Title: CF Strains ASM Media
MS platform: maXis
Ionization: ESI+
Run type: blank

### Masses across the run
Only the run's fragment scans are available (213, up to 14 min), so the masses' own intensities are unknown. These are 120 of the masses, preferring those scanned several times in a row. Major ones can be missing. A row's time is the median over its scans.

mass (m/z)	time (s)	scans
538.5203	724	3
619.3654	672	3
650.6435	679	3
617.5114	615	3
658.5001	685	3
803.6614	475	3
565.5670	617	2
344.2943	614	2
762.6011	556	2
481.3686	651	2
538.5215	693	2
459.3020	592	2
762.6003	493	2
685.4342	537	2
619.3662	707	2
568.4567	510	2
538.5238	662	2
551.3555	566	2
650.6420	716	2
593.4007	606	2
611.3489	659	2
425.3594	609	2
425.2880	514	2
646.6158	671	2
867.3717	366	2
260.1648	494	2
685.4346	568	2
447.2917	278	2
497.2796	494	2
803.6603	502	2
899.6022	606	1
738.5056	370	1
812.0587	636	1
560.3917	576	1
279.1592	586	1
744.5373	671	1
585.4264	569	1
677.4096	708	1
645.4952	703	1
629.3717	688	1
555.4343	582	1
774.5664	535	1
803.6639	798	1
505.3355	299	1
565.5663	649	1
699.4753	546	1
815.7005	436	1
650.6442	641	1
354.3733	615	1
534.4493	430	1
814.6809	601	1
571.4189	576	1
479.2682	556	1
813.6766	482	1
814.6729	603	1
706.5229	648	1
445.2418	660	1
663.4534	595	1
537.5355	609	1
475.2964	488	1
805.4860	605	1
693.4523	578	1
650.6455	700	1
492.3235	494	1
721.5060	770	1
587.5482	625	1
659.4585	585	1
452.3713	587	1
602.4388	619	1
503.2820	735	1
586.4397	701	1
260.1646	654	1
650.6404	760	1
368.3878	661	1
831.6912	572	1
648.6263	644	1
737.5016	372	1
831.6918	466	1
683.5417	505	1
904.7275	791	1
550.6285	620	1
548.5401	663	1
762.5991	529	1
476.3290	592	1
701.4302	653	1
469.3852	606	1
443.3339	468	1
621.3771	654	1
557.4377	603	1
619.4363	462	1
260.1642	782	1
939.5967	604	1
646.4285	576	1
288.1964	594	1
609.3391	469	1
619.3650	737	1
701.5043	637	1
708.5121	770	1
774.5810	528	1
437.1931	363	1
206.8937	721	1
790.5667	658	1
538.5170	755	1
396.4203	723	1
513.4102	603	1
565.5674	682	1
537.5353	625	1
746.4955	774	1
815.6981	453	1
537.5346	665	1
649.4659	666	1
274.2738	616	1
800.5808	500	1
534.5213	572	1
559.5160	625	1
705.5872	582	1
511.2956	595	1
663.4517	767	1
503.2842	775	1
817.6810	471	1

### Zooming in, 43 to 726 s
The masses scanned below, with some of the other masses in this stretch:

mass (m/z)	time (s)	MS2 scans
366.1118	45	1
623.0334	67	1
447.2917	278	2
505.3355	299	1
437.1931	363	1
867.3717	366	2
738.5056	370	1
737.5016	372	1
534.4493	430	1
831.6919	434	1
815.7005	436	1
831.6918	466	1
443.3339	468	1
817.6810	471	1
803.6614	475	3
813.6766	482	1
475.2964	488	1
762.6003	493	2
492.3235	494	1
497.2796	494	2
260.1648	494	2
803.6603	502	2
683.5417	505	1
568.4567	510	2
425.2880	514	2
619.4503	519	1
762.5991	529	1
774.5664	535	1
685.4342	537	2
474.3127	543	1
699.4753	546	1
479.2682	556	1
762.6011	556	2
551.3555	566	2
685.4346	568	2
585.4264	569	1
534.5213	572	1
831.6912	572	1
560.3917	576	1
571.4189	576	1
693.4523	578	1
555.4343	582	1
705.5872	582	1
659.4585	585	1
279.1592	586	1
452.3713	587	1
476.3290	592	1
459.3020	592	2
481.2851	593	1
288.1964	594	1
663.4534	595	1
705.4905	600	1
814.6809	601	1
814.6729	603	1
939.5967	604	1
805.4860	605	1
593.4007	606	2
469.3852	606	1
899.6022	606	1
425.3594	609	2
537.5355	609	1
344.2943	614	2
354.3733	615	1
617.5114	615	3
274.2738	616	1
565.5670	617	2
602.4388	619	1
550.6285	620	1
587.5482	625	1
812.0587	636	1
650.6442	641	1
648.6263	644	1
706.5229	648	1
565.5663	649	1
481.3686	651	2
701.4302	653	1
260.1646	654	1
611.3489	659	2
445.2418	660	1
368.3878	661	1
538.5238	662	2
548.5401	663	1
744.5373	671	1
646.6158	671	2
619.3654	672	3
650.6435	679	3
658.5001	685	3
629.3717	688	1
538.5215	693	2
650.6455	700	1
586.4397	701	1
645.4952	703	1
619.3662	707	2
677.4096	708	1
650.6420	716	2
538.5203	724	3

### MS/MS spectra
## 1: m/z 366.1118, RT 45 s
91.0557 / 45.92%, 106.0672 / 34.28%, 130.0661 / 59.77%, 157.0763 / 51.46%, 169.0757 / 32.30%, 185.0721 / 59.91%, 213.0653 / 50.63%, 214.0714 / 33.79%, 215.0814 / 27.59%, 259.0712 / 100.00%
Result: Ion formula probably C16H20N3O5S+. Estimated probability 0.54.
Assigned peaks: m/z 259.0712 C13H11N2O4+; m/z 215.0814 C12H11N2O2+; m/z 214.0714 C9H12NO5+; m/z 213.0653 C12H9N2O2+; m/z 185.0721 C11H9N2O+; m/z 169.0757 C11H9N2+; m/z 157.0763 C10H9N2+; m/z 130.0661 C9H8N+; m/z 106.0672 C4H12NS+
Ranked candidates for C16H19N3O5S [M+H]+: CC1(C)C(C(=O)O)N2C(=O)C(NC(=O)C(N)c3ccccc3)C2S1=O (0.07); COC(=O)C(NC=O)C(SCC(N)C(=O)O)c1c[nH]c2ccccc12 (in silico) (0.05); other (0.88)

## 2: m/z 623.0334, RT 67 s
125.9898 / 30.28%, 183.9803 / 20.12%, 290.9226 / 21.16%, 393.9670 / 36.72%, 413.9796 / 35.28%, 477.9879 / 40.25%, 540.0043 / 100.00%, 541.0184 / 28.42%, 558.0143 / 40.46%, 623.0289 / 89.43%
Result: No annotation.

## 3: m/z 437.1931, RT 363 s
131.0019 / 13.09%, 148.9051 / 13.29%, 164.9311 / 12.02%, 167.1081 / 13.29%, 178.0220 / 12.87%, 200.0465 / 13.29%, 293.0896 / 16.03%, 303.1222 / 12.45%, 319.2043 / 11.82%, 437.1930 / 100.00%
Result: Ion formula probably C24H30NaO6+. A better scan would help confirm this.

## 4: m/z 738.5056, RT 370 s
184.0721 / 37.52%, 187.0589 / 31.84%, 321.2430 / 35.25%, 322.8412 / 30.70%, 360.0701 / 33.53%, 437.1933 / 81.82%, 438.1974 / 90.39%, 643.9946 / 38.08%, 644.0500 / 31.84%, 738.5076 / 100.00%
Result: Ion formula probably C41H73NO8P+. A better scan would help confirm this.

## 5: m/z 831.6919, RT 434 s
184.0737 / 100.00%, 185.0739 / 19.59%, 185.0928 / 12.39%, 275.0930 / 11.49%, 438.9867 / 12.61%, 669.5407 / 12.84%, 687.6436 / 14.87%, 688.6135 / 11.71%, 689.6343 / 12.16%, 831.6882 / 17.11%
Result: Ion formula probably C47H96N2O7P+.
Assigned peaks: m/z 831.6882 precursor; m/z 184.0737 C5H15NO4P+

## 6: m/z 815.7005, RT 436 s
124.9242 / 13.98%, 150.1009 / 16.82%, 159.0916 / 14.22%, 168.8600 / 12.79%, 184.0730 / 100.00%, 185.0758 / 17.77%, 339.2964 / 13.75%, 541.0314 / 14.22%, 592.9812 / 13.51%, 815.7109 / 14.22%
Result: Level 3: SM 42:1;O2 | C47H95N2O6P | [M+H]+.
Assigned peaks: m/z 184.0730 C5H15NO4P+; m/z 159.0916 C10H11N2+

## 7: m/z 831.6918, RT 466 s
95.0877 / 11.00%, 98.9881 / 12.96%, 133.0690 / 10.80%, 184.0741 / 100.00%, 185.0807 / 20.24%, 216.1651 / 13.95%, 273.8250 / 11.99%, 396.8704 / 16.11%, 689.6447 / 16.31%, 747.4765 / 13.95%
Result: Tentatively the lipid SM 42:1;O3 (C47H95N2O7P, [M+H]+). A better scan would help confirm this. Estimated probability 0.69.
Assigned peaks: m/z 185.0807 C9H13O4+; m/z 184.0741 C5H15NO4P+

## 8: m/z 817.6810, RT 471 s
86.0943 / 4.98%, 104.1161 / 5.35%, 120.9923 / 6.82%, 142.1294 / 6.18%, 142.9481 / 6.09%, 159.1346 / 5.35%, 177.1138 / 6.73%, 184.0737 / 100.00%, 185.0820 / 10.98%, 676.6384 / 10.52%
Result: Likely formula C46H90NO7P ([M+NH4]+, ion C46H94N2O7P+). Estimated probability 0.74. Likely class: Glycerophospholipids.
Assigned peaks: m/z 676.6384 C40H87NO4P+; m/z 185.0820 C9H13O4+; m/z 184.0737 C5H15NO4P+

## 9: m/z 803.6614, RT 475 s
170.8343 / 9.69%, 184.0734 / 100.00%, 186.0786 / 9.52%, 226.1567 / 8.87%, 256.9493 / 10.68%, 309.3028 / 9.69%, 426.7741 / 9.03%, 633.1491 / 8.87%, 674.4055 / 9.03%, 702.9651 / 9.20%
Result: Tentatively the lipid SM 40:0;O4 (C45H93N2O8P, [M+H-H2O]+). Estimated probability 0.57.
Assigned peaks: m/z 226.1567 C9H25NO3P+; m/z 184.0734 C5H15NO4P+

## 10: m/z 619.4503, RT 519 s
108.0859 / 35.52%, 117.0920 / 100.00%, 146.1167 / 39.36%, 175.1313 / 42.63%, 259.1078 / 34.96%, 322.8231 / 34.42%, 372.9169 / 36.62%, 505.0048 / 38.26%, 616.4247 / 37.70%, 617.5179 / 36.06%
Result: Fragments with one fitting formula: 117.0920 C6H13O2+.

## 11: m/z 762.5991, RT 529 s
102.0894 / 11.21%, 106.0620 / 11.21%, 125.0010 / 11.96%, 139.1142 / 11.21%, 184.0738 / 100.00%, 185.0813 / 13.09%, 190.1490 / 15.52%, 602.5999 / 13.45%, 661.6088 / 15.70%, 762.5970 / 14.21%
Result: Lipid: PC 34:0 (C42H84NO8P, [M+H]+).
Assigned peaks: m/z 762.5970 precursor; m/z 185.0813 C9H13O4+; m/z 184.0738 C5H15NO4P+; m/z 125.0010 C2H6O4P+

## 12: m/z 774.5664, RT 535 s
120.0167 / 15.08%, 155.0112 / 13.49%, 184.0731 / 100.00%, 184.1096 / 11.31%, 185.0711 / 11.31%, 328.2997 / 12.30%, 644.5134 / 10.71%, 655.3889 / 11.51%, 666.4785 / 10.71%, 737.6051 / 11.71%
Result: Ion formula probably C42H81NO9P+. Estimated probability 0.62.
Assigned peaks: m/z 328.2997 C23H38N+; m/z 184.1096 C6H19NO3P+; m/z 184.0731 C5H15NO4P+; m/z 155.0112 C3H8O5P+

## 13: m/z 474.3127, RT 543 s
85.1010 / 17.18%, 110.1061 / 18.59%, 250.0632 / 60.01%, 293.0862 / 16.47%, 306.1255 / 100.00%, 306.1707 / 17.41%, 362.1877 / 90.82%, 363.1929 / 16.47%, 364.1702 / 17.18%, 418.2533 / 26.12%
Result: Ion formula probably C28H45NO3P+. A better scan would help confirm this.

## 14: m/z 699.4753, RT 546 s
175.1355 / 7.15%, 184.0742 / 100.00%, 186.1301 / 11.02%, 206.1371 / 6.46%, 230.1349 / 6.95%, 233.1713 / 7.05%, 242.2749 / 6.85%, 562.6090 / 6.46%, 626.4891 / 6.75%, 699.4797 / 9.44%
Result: Ion formula probably C37H68N2O8P+.
Assigned peaks: m/z 206.1371 C9H20NO4+

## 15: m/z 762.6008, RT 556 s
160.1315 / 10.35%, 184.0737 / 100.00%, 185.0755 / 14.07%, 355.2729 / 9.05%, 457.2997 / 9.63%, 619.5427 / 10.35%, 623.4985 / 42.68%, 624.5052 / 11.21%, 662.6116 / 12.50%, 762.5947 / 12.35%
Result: Level 3: PC 34:0 | C42H84NO8P | [M+H]+.
Assigned peaks: m/z 762.5947 precursor; m/z 662.6116 C42H80NO4+; m/z 623.4985 C34H72O7P+; m/z 619.5427 C36H76O5P+; m/z 184.0737 C5H15NO4P+

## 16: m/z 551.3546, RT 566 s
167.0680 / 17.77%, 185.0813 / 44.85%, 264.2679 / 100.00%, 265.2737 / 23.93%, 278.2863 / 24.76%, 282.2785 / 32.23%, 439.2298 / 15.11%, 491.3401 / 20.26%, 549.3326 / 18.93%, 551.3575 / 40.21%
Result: Ion formula probably C29H52NaO8+. A better scan would help confirm this. Some main peaks are unassigned, so the spectrum may be mixed.

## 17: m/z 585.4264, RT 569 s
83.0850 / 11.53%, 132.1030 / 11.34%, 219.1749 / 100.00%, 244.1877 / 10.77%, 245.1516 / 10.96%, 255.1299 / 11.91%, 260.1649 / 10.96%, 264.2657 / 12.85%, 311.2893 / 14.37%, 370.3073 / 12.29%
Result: Fragments with one fitting formula: 132.1030 C6H14NO2+, 83.0850 C6H11+.

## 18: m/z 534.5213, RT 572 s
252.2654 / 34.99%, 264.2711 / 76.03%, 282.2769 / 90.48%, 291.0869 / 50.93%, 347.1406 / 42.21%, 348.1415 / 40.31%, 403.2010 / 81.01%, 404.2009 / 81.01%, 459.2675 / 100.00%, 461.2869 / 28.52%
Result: Ion formula probably C35H68NO2+. A better scan would help confirm this. Some main peaks are unassigned, so the spectrum may be mixed.

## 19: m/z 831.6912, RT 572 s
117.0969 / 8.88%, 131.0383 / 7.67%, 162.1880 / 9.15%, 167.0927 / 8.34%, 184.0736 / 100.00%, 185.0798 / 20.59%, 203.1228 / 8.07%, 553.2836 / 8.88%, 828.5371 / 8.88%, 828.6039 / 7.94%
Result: Ion formula probably C47H96N2O7P+. A better scan would help confirm this. Estimated probability 0.74.
Assigned peaks: m/z 184.0736 C5H15NO4P+

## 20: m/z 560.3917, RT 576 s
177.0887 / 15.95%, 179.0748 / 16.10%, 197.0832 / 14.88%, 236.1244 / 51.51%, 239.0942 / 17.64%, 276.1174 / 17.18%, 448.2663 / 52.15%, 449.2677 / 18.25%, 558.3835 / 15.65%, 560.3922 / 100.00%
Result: Ion formula probably C31H55NNaO6+. A better scan would help confirm this. Estimated probability 0.73.
Assigned peaks: m/z 560.3922 precursor; m/z 448.2663 C23H39NNaO6+; m/z 236.1244 C11H19NNaO3+; m/z 177.0887 C9H14NaO2+

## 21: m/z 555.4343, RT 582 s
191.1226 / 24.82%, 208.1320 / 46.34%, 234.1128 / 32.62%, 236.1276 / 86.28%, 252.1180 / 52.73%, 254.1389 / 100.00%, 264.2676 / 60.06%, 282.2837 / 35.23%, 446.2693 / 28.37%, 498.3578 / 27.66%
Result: Ion formula probably C31H59N2O6+. This ion alone may not settle the call. Estimated probability 0.54.
Assigned peaks: m/z 264.2676 C18H34N+; m/z 254.1389 C13H20NO4+; m/z 236.1276 C13H18NO3+; m/z 234.1128 C13H16NO3+; m/z 208.1320 C12H18NO2+

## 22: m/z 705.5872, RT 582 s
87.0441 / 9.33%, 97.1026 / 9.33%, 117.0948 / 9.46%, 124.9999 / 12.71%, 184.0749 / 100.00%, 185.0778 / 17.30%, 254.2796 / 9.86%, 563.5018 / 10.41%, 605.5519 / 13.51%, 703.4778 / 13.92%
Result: SM 34:0;O2, C39H81N2O6P, [M+H]+; sphingomyelin by its class-specific fragments.
Assigned peaks: m/z 124.9999 C2H6O4P+; m/z 97.1026 C7H13+; m/z 87.0441 C4H7O2+

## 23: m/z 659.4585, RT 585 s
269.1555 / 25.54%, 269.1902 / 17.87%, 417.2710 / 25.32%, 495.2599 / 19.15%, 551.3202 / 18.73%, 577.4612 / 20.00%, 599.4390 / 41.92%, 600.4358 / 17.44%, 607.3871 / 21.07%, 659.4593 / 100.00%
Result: Likely formula C36H64N2O7 ([M+Na]+, ion C36H64N2NaO7+). Estimated probability 0.82. Likely class: Carboxylic acids and derivatives. A better scan would help confirm this.
Assigned peaks: m/z 659.4593 precursor; m/z 599.4390 C34H60N2NaO5+; m/z 577.4612 C34H61N2O5+; m/z 417.2710 C22H38N2NaO4+; m/z 269.1902 C19H25O+; m/z 269.1555 C18H21O2+

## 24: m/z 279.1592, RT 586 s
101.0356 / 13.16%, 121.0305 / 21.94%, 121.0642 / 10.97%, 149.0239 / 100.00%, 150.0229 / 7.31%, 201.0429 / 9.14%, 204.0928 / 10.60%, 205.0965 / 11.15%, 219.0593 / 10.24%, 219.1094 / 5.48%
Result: Likely formula C16H22O4 ([M+H]+, ion C16H23O4+). Estimated probability 0.92.
Assigned peaks: m/z 149.0239 C8H5O3+; m/z 121.0642 C8H9O+
Ranked candidates for C16H22O4 [M+H]+: Dibutyl phthalate, CCCCOC(=O)c1ccccc1C(=O)OCCCC (0.17); other (0.83)

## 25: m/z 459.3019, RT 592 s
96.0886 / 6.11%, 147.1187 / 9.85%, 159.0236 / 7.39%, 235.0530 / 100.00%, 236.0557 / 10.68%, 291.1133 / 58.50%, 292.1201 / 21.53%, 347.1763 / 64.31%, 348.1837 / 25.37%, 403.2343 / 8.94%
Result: Likely formula C28H43O3P ([M+H]+, ion C28H44O3P+). Estimated probability 0.87.
Assigned peaks: m/z 347.1763 C20H28O3P+; m/z 291.1133 C16H20O3P+
Ranked candidates for C28H43O3P [M+H]+: bis(2,4-ditert-butylphenyl) hydrogen phosphite, CC(C)(C)c1ccc(OP(O)Oc2ccc(C(C)(C)C)cc2C(C)(C)C)c(C(C)(C)C)c1 (0.49); bis(3,5-ditert-butylphenyl) hydrogen phosphite, CC(C)(C)c1cc(OP(O)Oc2cc(C(C)(C)C)cc(C(C)(C)C)c2)cc(C(C)(C)C)c1 (0.03); bis(3,4-ditert-butylphenyl) hydrogen phosphite, CC(C)(C)c1ccc(OP(O)Oc2ccc(C(C)(C)C)c(C(C)(C)C)c2)cc1C(C)(C)C (0.03); other (0.45)

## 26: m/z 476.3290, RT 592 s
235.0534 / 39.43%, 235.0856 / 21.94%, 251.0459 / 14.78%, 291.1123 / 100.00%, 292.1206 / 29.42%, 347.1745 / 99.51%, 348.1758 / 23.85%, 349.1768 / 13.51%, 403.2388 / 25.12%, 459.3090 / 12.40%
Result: Elutes with scan 25, and the two masses fit one molecule, C28H43O3P, as [M+H]+ there and [M+NH4]+ here. Going by this scan only: [M+NH4]+ of C30H38N2O2; best candidate, uncertain: Elacestrant, CCNCCc1ccc(CN(CC)c2cc(OC)ccc2C2CCc3cc(O)ccc3C2)cc1. A better scan would help confirm this. Estimated probability 0.57.
Assigned peaks: m/z 403.2388 C26H31N2O2+; m/z 347.1745 C22H23N2O2+; m/z 291.1123 C18H15N2O2+; m/z 235.0856 C15H11N2O+
Ranked candidates for C30H38N2O2 [M+NH4]+: Elacestrant, CCNCCc1ccc(CN(CC)c2cc(OC)ccc2C2CCc3cc(O)ccc3C2)cc1 (0.57); other (0.43)

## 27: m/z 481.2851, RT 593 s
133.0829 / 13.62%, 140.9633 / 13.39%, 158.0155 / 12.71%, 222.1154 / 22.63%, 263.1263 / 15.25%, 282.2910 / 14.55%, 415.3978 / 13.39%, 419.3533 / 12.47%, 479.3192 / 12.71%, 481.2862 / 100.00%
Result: Appears at about the same time as scan 26, and the two masses fit one molecule, C30H38N2O2, as [M+NH4]+ there and [M+Na]+ here. From this scan alone: Composition C28H43NaO3P+; not identified further. This ion alone may not settle the call.

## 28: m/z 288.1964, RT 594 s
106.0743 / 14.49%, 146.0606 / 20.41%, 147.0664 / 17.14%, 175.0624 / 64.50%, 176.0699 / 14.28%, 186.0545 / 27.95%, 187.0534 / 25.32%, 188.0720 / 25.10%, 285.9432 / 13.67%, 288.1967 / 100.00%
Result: Composition C18H26NO2+; not identified further.

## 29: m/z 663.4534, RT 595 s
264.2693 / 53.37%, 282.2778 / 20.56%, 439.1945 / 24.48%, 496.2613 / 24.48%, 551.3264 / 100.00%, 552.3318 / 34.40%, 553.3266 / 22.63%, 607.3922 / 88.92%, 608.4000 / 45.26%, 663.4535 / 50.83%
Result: Likely formula C42H63O4P ([M+H]+, ion C42H64O4P+).

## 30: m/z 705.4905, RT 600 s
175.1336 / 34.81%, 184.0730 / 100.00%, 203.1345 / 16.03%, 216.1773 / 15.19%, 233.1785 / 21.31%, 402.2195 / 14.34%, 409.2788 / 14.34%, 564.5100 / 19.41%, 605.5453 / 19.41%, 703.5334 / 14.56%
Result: No confident match or formula.

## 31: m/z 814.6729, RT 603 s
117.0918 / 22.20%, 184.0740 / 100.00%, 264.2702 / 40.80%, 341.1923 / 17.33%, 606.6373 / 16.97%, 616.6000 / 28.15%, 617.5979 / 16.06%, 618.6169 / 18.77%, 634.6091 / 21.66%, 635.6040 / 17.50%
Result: Formula only (level 4): ion C47H93NO7P+; adduct uncertain.
Assigned peaks: m/z 618.6169 C41H80NO2+; m/z 616.6000 C41H78NO2+; m/z 264.2702 C18H34N+; m/z 184.0740 C5H15NO4P+; m/z 117.0918 C6H13O2+

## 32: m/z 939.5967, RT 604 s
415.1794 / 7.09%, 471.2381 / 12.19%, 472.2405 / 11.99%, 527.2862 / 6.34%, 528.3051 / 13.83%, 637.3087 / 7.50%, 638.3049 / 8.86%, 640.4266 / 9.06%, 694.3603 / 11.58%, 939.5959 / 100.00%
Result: [M+Na]+ of C56H84O10; best candidate, uncertain: CC(C)(C)c1cc(CCC(=O)OCC(CO)(COC(=O)CCc2cc(C(C)(C)C)c(O)c(C(C)(C)C)c2)COC(=O)CCc2cc(C(C)(C)C)c(O)c(C(C)(C)C)c2)cc(C(C)(C)C)c1O. This ion alone may not settle the call. Estimated probability 0.60.
Assigned peaks: m/z 939.5959 precursor; m/z 637.3087 C38H46NaO7+

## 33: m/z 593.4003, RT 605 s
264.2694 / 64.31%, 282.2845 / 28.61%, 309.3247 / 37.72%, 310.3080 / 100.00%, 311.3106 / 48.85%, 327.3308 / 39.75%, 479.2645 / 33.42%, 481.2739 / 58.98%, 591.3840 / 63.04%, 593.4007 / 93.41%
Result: Ion formula probably C32H58NaO8+. A better scan would help confirm this. Some main peaks are unassigned, so the spectrum may be mixed.

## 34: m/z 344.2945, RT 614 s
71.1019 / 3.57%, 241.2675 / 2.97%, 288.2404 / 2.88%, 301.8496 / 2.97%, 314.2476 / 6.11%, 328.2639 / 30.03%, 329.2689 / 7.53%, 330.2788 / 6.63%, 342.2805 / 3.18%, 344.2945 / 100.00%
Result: Ion formula probably C23H38NO+. Estimated probability 0.81.
Assigned peaks: m/z 344.2945 precursor; m/z 330.2788 C22H36NO+; m/z 328.2639 C22H34NO+; m/z 314.2476 C21H32NO+

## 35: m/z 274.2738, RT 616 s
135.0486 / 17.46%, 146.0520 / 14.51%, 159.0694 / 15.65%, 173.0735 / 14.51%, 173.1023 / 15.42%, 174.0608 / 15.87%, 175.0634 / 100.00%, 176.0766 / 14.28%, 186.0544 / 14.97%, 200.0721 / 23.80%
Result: Ion formula probably C16H36NO2+. Some main peaks are unassigned, so the spectrum may be mixed.

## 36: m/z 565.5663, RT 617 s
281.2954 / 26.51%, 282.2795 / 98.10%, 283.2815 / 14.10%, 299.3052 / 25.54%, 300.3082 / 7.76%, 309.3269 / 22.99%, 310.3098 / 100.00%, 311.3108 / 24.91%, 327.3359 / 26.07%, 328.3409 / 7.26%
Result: Likely N-[2-(hexadecanoylamino)ethyl]octadecanamide, CCCCCCCCCCCCCCCCCC(=O)NCCNC(=O)CCCCCCCCCCCCCCC or a close isomer (C36H72N2O2, [M+H]+). Estimated probability 0.72.
Assigned peaks: m/z 327.3359 C20H43N2O+; m/z 310.3098 C20H40NO+; m/z 309.3269 C20H41N2+; m/z 299.3052 C18H39N2O+; m/z 282.2795 C18H36NO+; m/z 281.2954 C18H37N2+

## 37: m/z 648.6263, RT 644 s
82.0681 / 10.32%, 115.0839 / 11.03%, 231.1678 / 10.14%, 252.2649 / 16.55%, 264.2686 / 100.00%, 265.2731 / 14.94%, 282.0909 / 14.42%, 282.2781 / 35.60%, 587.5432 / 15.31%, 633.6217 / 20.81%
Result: Fragments are those of a ceramide. Mass fits Cer 18:1;O2/24:1, C42H81NO3, as [M+H]+. Double-bond positions are not determined.
Assigned peaks: m/z 282.2781 C18H36NO+; m/z 264.2686 C18H34N+

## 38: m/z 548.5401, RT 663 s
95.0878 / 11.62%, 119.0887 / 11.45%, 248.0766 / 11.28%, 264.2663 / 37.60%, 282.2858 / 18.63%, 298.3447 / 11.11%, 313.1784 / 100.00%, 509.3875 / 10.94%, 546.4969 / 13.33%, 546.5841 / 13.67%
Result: [M+H-H2O]+ of Cer 18:1;O2/18:0, C36H71NO3 (rule-based lipid annotation).
Assigned peaks: m/z 298.3447 C20H44N+

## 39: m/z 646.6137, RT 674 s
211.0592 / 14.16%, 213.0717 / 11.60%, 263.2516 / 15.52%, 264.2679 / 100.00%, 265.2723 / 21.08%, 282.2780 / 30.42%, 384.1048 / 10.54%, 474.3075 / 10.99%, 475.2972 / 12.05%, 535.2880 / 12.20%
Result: [M+H]+ of Cer 18:1;O2/24:2, C42H79NO3 (rule-based lipid annotation).
Assigned peaks: m/z 282.2780 C18H36NO+; m/z 264.2679 C18H34N+

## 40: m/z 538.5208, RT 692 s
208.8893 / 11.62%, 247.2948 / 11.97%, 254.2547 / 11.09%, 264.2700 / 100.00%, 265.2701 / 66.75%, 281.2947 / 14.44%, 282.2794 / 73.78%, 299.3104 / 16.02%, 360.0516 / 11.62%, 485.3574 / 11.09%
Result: Fragments are those of a ceramide. Mass fits Cer 18:1;O2/16:0, C34H67NO3, as [M+H]+. Double-bond positions are not determined.
Assigned peaks: m/z 282.2794 C18H36NO+; m/z 264.2700 C18H34N+

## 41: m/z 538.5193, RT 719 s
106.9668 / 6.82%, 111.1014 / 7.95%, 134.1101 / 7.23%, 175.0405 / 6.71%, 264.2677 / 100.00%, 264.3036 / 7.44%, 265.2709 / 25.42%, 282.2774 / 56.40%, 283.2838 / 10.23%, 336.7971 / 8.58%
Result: Level 3: Cer 18:1;O2/16:0 | C34H67NO3 | [M+H]+. Double-bond positions are not determined.
Assigned peaks: m/z 282.2774 C18H36NO+; m/z 264.2677 C18H34N+

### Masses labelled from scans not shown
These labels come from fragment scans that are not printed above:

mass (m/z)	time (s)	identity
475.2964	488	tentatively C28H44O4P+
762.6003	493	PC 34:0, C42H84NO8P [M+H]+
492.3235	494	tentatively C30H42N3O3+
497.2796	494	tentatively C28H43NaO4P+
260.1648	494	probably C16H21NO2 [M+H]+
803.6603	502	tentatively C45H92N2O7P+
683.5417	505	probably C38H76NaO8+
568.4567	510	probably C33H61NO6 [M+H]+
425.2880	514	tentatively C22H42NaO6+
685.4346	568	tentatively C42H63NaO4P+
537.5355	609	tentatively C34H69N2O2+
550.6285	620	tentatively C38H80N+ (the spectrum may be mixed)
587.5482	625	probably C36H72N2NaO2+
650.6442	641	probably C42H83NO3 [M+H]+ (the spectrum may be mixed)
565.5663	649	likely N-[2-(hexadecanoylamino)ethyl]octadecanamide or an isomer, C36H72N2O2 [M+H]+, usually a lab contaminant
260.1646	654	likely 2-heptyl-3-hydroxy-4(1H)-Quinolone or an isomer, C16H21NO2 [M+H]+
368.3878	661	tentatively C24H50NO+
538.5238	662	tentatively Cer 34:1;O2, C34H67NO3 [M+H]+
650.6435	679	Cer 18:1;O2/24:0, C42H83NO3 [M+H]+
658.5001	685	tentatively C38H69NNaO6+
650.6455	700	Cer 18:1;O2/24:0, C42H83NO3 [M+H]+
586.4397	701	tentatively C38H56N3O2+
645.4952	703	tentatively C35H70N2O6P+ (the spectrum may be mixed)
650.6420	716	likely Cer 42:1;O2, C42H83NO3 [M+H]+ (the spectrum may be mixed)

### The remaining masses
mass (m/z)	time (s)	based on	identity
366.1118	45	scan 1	tentatively C16H20N3O5S+
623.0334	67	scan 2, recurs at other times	unknown (perhaps background, or a peak's tail)
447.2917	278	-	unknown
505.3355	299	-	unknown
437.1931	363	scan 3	tentatively C24H30NaO6+
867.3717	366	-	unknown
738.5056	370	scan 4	tentatively C41H73NO8P+
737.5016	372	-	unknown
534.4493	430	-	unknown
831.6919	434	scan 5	tentatively C47H96N2O7P+
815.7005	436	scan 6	SM 42:1;O2, C47H95N2O6P [M+H]+
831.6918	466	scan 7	tentatively SM 42:1;O3, C47H95N2O7P [M+H]+
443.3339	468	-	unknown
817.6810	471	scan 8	probably C46H90NO7P [M+NH4]+
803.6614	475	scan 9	tentatively SM 40:0;O4, C45H93N2O8P [M+H-H2O]+
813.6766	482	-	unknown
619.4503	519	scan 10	unknown
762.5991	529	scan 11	PC 34:0, C42H84NO8P [M+H]+
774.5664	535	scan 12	tentatively C42H81NO9P+
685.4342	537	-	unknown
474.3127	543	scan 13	tentatively C28H45NO3P+
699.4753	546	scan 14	tentatively C37H68N2O8P+
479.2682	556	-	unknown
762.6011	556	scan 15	PC 34:0, C42H84NO8P [M+H]+
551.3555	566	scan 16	tentatively C29H52NaO8+ (the spectrum may be mixed)
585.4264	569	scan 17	unknown
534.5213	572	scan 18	tentatively C35H68NO2+ (the spectrum may be mixed)
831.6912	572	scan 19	tentatively C47H96N2O7P+
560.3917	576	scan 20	tentatively C31H55NNaO6+
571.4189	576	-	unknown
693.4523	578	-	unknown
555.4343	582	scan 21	tentatively C31H59N2O6+
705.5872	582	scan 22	SM 34:0;O2, C39H81N2O6P [M+H]+
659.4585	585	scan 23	probably C36H64N2O7 [M+Na]+
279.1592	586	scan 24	probably C16H22O4 [M+H]+
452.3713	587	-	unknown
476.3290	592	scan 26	tentatively Elacestrant, C30H38N2O2 [M+NH4]+
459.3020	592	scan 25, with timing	probably C28H43O3P [M+H]+, though it may just be [M+H]+ of the molecule that gives 476.3290 (tentatively Elacestrant)
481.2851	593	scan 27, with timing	probably C28H43NaO3P+, though it may just be [M+Na]+ of the molecule that gives 476.3290 (tentatively Elacestrant)
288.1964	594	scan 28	probably C18H26NO2+
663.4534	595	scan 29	probably C42H63O4P [M+H]+
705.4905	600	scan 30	unknown
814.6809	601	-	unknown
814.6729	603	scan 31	C47H93NO7P+
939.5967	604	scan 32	tentatively CC(C)(C)c1cc(CCC(=O)OCC(CO)(COC(=O)CCc2cc(C(C)(C)C)c(O)c(C(C)(C)C)c2)COC(=O)CCc2cc(C(C)(C)C)c(O)c(C(C)(C)C)c2)cc(C(C)(C)C)c1O, C56H84O10 [M+Na]+, usually a lab contaminant
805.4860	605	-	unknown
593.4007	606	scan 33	tentatively C32H58NaO8+ (the spectrum may be mixed)
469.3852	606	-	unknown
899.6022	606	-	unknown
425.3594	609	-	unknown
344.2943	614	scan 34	tentatively C23H38NO+
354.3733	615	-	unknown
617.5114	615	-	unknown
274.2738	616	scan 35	tentatively C16H36NO2+ (the spectrum may be mixed)
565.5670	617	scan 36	likely N-[2-(hexadecanoylamino)ethyl]octadecanamide or an isomer, C36H72N2O2 [M+H]+, usually a lab contaminant
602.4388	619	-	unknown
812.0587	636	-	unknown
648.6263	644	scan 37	Cer 18:1;O2/24:1, C42H81NO3 [M+H]+
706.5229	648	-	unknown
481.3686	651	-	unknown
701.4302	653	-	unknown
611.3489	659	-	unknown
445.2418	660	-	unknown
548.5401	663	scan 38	Cer 18:1;O2/18:0, C36H71NO3 [M+H-H2O]+
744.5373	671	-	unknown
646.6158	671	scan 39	Cer 18:1;O2/24:2, C42H79NO3 [M+H]+
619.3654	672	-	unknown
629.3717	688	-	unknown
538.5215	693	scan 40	Cer 18:1;O2/16:0, C34H67NO3 [M+H]+
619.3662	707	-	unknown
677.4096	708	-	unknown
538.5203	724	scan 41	Cer 18:1;O2/16:0, C34H67NO3 [M+H]+